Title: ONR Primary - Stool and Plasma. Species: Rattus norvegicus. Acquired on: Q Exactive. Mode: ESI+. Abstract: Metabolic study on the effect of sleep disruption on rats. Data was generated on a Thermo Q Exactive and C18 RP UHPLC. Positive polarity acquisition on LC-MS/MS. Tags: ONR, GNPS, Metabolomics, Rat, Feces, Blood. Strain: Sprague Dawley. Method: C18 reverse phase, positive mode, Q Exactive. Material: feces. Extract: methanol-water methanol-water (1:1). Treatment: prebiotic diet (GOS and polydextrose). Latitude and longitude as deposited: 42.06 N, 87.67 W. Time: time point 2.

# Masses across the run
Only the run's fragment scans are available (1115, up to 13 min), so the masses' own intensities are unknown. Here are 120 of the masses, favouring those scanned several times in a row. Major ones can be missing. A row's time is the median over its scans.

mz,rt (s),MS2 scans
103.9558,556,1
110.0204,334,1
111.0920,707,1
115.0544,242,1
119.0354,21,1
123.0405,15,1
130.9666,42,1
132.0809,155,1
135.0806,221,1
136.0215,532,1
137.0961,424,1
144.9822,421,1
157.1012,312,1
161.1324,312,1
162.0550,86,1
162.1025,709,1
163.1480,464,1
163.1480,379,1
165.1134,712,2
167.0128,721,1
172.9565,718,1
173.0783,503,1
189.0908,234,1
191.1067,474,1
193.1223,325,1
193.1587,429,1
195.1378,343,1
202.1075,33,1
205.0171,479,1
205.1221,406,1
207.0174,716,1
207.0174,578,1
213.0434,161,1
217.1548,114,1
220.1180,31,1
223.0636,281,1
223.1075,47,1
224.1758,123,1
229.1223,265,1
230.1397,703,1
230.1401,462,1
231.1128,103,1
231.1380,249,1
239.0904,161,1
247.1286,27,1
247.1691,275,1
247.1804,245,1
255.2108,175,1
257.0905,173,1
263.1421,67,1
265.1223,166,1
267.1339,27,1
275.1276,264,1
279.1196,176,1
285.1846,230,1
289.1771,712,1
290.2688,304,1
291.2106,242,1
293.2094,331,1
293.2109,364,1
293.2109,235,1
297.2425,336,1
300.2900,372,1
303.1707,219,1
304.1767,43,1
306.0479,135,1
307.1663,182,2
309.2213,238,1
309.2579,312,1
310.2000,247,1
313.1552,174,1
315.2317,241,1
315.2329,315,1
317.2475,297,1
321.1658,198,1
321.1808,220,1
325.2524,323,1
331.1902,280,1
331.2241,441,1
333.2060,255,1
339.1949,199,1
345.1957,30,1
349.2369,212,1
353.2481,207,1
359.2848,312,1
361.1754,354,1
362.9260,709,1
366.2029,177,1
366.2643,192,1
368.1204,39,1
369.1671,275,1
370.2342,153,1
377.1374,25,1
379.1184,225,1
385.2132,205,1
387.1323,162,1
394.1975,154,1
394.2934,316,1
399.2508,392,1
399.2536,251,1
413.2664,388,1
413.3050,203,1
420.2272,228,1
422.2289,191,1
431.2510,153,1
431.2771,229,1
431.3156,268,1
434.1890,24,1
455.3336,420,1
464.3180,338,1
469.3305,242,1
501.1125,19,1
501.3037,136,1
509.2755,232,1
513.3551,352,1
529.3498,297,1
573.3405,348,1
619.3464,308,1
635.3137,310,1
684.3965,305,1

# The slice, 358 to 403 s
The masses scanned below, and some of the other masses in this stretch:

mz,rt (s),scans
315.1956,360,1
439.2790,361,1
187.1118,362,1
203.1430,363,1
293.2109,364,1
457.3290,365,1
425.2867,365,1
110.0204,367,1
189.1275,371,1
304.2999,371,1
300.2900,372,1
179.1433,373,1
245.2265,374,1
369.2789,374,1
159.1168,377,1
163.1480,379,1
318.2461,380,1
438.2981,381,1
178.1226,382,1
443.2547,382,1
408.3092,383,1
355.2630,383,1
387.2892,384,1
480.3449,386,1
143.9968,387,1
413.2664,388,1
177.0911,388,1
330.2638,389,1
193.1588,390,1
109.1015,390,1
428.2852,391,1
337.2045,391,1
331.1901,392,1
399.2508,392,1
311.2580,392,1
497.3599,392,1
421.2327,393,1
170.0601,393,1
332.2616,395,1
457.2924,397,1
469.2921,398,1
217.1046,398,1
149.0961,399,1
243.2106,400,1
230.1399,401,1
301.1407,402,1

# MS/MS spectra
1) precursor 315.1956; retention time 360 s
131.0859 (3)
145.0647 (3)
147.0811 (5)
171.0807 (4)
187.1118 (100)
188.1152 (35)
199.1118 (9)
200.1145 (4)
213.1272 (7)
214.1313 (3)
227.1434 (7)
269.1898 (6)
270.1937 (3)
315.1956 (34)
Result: 1,4a-dimethyl-9-oxo-7-propan-2-yl-3,4,10,10a-tetrahydro-2H-phenanthrene-1-carboxylic acid, C20H26O3, [M+H]+, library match (level 2). SMILES CC(C)c1ccc2c(c1)C(=O)CC1C(C)(C(=O)O)CCCC21C. Compound class: Lipids and lipid-like molecules / Prenol lipids.
Fragment ions: 315.1956 precursor | 269.1898 C19H25O+ loss of CH2O2 | 227.1434 C16H19O+ loss of C4H8O2 | 213.1272 C15H17O+ | 199.1118 C14H15O+ | 187.1118 C13H15O+ | 171.0807 C12H11O+ | 147.0811 C10H11O+ | 145.0647 C10H9O+ | 131.0859 C10H11+

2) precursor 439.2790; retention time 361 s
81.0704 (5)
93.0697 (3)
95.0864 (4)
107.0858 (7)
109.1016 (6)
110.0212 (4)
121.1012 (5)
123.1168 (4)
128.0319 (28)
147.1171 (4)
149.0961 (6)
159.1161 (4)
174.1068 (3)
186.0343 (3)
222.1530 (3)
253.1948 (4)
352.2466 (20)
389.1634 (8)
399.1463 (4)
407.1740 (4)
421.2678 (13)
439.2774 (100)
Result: C21H40N2NaO6+; most likely C21H40N2O6 as [M+Na]+. No structure assigned. (p = 0.95). Class: Carboxylic acids and derivatives.
Fragment ions: 439.2774 precursor | 421.2678 C21H38N2NaO5+ loss of H2O | 352.2466 C18H35NNaO4+ loss of C3H5NO2 | 253.1948 C19H25+ | 149.0961 C10H13O+ | 147.1171 C11H15+ | 128.0319 C3H7NNaO3+ | 123.1168 C9H15+ | 121.1012 C9H13+ | 110.0212 C3H5NNaO2+ | 109.1016 C8H13+ | 107.0858 C8H11+ | 95.0864 C7H11+ | 93.0697 C7H9+ | 81.0704 C6H9+
Structure candidates for C21H40N2O6 [M+Na]+, most likely first: 0.09 CCCCCCCCCCCCCC(O)CC(=O)NCC(=O)NC(CO)C(=O)O (in silico) | 0.07 CC(C)CCCCCCCCCCC(O)CC(=O)NCC(=O)NC(CO)C(=O)O (in silico) | 0.84 none of these

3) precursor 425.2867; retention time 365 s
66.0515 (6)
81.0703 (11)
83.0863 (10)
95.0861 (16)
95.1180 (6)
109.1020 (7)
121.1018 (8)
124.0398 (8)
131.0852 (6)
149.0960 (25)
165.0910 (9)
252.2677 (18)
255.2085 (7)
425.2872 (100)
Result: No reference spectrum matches. No confident formula. Fragments with one fitting formula: 149.0960 C10H13O+, 131.0852 C10H11+, 124.0398 C6H6NO2+, 121.1018 C9H13+, 95.0861 C7H11+, 81.0703 C6H9+.

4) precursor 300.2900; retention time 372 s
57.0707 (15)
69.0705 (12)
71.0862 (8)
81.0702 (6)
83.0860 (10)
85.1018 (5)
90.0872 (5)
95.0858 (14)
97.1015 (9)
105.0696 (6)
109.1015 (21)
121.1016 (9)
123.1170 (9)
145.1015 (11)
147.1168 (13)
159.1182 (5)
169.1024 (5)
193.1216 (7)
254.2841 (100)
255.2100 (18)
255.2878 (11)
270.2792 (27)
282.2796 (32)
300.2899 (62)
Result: C18H38NO2+; most likely C18H37NO2 as [M+H]+. No structure assigned. (p = 0.83).
Fragment ions: 300.2899 precursor | 282.2796 C18H36NO+ loss of H2O | 270.2792 C17H36NO+ loss of CH2O | 254.2841 C17H36N+ loss of CH2O2 | 147.1168 C11H15+ | 123.1170 C9H15+ | 121.1016 C9H13+ | 109.1015 C8H13+ | 105.0696 C8H9+ | 97.1015 C7H13+ | 95.0858 C7H11+ | 85.1018 C6H13+ | 83.0860 C6H11+ | 81.0702 C6H9+ | 71.0862 C5H11+ | 69.0705 C5H9+ | 57.0707 C4H9+
Structure candidates for C18H37NO2 [M+H]+, most likely first: 0.06 2-aminooctadecanoic acid, CCCCCCCCCCCCCCCCC(N)C(=O)O | 0.05 3-dehydro-sphinganine, CCCCCCCCCCCCCCCC(=O)C(N)CO | 0.89 none of these

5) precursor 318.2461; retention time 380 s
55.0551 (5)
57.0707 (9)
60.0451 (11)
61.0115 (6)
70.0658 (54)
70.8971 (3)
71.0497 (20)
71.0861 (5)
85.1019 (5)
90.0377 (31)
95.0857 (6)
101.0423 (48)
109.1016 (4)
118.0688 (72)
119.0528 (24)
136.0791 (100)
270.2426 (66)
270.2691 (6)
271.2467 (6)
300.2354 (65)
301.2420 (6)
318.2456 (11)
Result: C17H36NO2S+; most likely C17H35NO2S as [M+H]+. No structure assigned. (p = 1.00).
Fragment ions: 318.2456 precursor | 300.2354 C17H34NOS+ loss of H2O | 270.2426 C16H32NO2+ loss of CH4S | 136.0791 C5H14NOS+ | 119.0528 C5H11OS+ | 118.0688 C5H12NS+ | 109.1016 C8H13+ | 101.0423 C5H9S+ | 95.0857 C7H11+ | 90.0377 C3H8NS+ | 85.1019 C6H13+ | 71.0861 C5H11+ | 71.0497 C4H7O+ | 70.0658 C4H8N+ | 61.0115 C2H5S+ | 60.0451 C2H6NO+ | 57.0707 C4H9+ | 55.0551 C4H7+
Structure candidates for C17H35NO2S [M+H]+, most likely first: 0.23 N-(1-hydroxy-4-methylsulfanylbutan-2-yl)dodecanamide, CCCCCCCCCCCC(=O)NC(CO)CCSC | 0.77 none of these

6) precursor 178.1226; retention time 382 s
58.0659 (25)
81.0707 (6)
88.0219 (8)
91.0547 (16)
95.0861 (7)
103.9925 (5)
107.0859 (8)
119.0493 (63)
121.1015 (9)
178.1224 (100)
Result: Ion formula C11H16NO+; adduct and structure open. (p = 1.00).
Fragment ions: 178.1224 precursor | 121.1015 C9H13+ loss of C2H3NO | 119.0493 C8H7O+ loss of C3H9N | 107.0859 C8H11+ loss of C3H5NO | 95.0861 C7H11+ loss of C4H5NO | 91.0547 C7H7+ loss of C4H9NO | 81.0707 C6H9+ loss of C5H7NO | 58.0659 C3H8N+
Structure candidates for C11H16NO [M]+, most likely first: 0.34 (3-formylphenyl)methyl-trimethylazanium, C[N+](C)(C)Cc1cccc(C=O)c1 | 0.27 (2-formylphenyl)methyl-trimethylazanium, C[N+](C)(C)Cc1ccccc1C=O | 0.16 trimethyl(phenacyl)azanium, C[N+](C)(C)CC(=O)c1ccccc1 | 0.04 (4-formylphenyl)methyl-trimethylazanium, C[N+](C)(C)Cc1ccc(C=O)cc1 | 0.19 none of these

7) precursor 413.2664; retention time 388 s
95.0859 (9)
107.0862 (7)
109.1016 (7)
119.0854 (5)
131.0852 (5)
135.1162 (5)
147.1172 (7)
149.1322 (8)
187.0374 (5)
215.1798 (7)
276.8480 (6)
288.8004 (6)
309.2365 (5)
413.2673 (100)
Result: C24H38NaO4+; most likely C24H38O4 as [M+Na]+. No structure assigned. (p = 0.94). Class: Steroids and steroid derivatives.
Fragment ions: 413.2673 precursor | 215.1798 C16H23+ | 187.0374 C9H8NaO3+ | 149.1322 C11H17+ | 147.1172 C11H15+ | 135.1162 C10H15+ | 131.0852 C10H11+ | 119.0854 C9H11+ | 109.1016 C8H13+ | 107.0862 C8H11+ | 95.0859 C7H11+

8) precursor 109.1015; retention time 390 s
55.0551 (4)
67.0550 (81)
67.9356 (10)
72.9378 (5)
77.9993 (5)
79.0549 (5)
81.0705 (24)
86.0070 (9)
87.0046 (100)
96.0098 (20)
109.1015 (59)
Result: Ion formula C8H13+; adduct and structure open. This scan alone may not settle the call.

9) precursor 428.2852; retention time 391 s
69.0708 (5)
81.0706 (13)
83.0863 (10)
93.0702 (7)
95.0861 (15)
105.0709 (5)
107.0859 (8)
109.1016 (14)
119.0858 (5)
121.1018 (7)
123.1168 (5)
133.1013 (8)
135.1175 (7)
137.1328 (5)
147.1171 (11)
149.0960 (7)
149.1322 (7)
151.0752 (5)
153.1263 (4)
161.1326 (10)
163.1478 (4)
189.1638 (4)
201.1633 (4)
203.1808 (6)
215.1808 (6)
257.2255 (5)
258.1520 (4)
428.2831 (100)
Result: Best ion formula, uncertain: C25H40NaO4+. What was isolated is the M+1 isotope of that ion. (p = 0.59)

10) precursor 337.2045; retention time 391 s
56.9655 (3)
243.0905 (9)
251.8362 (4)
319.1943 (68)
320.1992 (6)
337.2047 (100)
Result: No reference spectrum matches. Tentative formulas, best first: C16H33O5S+ 0.12. Neutral losses: H2O to 319.1943.

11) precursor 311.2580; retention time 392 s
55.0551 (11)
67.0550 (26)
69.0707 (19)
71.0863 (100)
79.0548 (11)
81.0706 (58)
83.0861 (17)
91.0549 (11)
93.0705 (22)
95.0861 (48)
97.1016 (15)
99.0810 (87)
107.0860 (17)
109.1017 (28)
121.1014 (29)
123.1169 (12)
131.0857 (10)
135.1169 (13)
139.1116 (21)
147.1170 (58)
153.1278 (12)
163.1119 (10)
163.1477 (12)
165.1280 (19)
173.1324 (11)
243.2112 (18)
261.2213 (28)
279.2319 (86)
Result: A weak lead: FA 18:2;O methyl ester, C19H34O3, [M+H]+. (p = 0.65).
Fragment ions: 279.2319 C18H31O2+ loss of CH4O | 261.2213 C18H29O+ | 243.2112 C18H27+ | 165.1280 C11H17O+ | 163.1477 C12H19+ | 163.1119 C11H15O+ | 153.1278 C10H17O+ | 147.1170 C11H15+ | 139.1116 C9H15O+ | 135.1169 C10H15+ | 131.0857 C10H11+ | 123.1169 C9H15+ | 121.1014 C9H13+ | 109.1017 C8H13+ | 107.0860 C8H11+ | 99.0810 C6H11O+ | 97.1016 C7H13+ | 95.0861 C7H11+ | 93.0705 C7H9+ | 91.0549 C7H7+ | 83.0861 C6H11+ | 81.0706 C6H9+ | 79.0548 C6H7+ | 71.0863 C5H11+ | 69.0707 C5H9+ | 67.0550 C5H7+ | 55.0551 C4H7+

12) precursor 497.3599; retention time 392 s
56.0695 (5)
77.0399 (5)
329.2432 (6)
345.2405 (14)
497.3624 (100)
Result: Best ion formula, uncertain: C30H50NaO4+. This scan alone may not settle the call.

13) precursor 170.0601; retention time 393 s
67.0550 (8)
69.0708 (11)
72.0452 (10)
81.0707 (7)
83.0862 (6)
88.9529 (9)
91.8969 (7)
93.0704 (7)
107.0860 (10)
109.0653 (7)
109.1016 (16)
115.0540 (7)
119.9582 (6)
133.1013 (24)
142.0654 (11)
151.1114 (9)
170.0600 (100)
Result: Best ion formula, uncertain: C11H8NO+.

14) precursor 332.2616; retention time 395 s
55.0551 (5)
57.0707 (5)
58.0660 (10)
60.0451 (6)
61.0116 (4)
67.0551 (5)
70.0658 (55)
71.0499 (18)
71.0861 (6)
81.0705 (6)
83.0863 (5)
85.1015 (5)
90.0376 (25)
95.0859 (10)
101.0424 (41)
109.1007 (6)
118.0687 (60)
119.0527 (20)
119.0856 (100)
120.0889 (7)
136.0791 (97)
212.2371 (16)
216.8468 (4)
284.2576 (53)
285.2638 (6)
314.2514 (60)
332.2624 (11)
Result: C18H38NO2S+; most likely C18H37NO2S as [M+H]+. No structure assigned. (p = 0.98).
Fragment ions: 332.2624 precursor | 314.2514 C18H36NOS+ loss of H2O | 212.2371 C14H30N+ | 136.0791 C5H14NOS+ | 119.0856 C9H11+ | 119.0527 C5H11OS+ | 118.0687 C5H12NS+ | 109.1007 C8H13+ | 101.0424 C5H9S+ | 95.0859 C7H11+ | 90.0376 C3H8NS+ | 85.1015 C6H13+ | 83.0863 C6H11+ | 81.0705 C6H9+ | 71.0861 C5H11+ | 71.0499 C4H7O+ | 70.0658 C4H8N+ | 67.0551 C5H7+ | 61.0116 C2H5S+ | 60.0451 C2H6NO+ | 58.0660 C3H8N+ | 57.0707 C4H9+ | 55.0551 C4H7+

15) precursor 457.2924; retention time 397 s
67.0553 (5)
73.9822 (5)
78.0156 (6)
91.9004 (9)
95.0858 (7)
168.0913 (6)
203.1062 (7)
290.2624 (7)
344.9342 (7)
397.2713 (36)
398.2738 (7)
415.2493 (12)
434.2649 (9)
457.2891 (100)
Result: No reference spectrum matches. No confident formula. Neutral losses: C2H4O2 to 397.2713. Fragments with one fitting formula: 95.0858 C7H11+.

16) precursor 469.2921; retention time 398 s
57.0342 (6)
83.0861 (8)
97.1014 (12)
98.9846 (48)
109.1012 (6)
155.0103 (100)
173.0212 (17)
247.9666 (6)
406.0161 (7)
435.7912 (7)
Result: A weak lead: LPG O-16:1, C22H45O8P, [M+H]+. (p = 0.68).
Fragment ions: 173.0212 C3H10O6P+ | 155.0103 C3H8O5P+ | 109.1012 C8H13+ | 98.9846 H4O4P+ | 97.1014 C7H13+ | 83.0861 C6H11+ | 57.0342 C3H5O+

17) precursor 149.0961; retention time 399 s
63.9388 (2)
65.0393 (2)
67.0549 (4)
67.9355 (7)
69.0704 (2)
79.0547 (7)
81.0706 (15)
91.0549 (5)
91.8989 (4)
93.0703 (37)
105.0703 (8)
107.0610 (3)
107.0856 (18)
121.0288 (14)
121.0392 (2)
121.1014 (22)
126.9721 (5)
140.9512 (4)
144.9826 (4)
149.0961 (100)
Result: Ion formula C10H13O+; adduct and structure open. May be an in-source fragment. (p = 1.00).
Fragment ions: 149.0961 precursor | 121.1014 C9H13+ loss of CO | 107.0856 C8H11+ loss of C2H2O | 105.0703 C8H9+ loss of C2H4O | 93.0703 C7H9+ loss of C3H4O | 91.0549 C7H7+ loss of C3H6O | 81.0706 C6H9+ loss of C4H4O | 79.0547 C6H7+ loss of C4H6O | 69.0704 C5H9+ loss of C5H4O | 67.0549 C5H7+ loss of C5H6O | 65.0393 C5H5+ loss of C5H8O

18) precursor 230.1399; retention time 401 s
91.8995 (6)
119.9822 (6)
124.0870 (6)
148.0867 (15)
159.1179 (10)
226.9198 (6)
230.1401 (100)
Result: Ion formula C12H16N5+; adduct and structure open. This scan alone may not settle the call.

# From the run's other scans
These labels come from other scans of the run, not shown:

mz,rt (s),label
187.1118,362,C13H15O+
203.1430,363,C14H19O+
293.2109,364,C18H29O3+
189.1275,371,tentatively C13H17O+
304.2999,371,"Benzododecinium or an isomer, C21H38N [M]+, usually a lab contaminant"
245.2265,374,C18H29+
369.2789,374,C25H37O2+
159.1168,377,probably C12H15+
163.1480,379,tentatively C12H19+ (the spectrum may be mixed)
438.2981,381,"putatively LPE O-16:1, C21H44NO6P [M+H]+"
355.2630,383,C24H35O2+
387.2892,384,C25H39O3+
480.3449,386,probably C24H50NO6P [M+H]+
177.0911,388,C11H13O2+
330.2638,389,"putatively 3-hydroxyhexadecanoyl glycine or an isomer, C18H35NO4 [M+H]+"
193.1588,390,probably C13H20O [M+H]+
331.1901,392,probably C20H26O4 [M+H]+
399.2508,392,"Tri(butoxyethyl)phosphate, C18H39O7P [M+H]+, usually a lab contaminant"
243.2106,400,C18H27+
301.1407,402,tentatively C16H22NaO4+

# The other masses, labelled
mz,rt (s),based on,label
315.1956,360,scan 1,"putatively 1,4a-dimethyl-9-oxo-7-propan-2-yl-3,4,10,10a-tetrahydro-2H-phenanthrene-1-carboxylic acid, C20H26O3 [M+H]+"
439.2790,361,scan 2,probably C21H40N2O6 [M+Na]+
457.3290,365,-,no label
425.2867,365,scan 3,no label
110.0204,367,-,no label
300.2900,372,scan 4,probably C18H37NO2 [M+H]+
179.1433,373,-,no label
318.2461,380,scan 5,probably C17H35NO2S [M+H]+
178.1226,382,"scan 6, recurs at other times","C11H16NO+ (perhaps background, or a peak's tail)"
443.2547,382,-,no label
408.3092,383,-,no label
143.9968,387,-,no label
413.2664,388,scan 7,probably C24H38O4 [M+Na]+
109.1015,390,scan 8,probably C8H13+
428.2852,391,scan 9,perhaps an isotope peak of C25H40NaO4+
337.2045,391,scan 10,no label
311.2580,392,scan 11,"tentatively FA 18:2;O methyl ester, C19H34O3 [M+H]+"
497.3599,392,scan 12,tentatively C30H50NaO4+
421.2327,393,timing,"probably [M+Na]+ of the molecule that gives 399.2508 (Tri(butoxyethyl)phosphate), usually a lab contaminant"
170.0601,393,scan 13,tentatively C11H8NO+
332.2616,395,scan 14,probably C18H37NO2S [M+H]+
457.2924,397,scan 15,no label
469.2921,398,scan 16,"tentatively LPG O-16:1, C22H45O8P [M+H]+"
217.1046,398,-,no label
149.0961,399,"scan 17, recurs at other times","C10H13O+ (perhaps background, or a peak's tail)"
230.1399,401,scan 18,probably C12H16N5+

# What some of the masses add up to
- At 392 s, 2 masses probably come from one molecule, Tri(butoxyethyl)phosphate (C18H39O7P), usually a lab contaminant: 399.2508 [M+H]+ and 421.2327 [M+Na]+.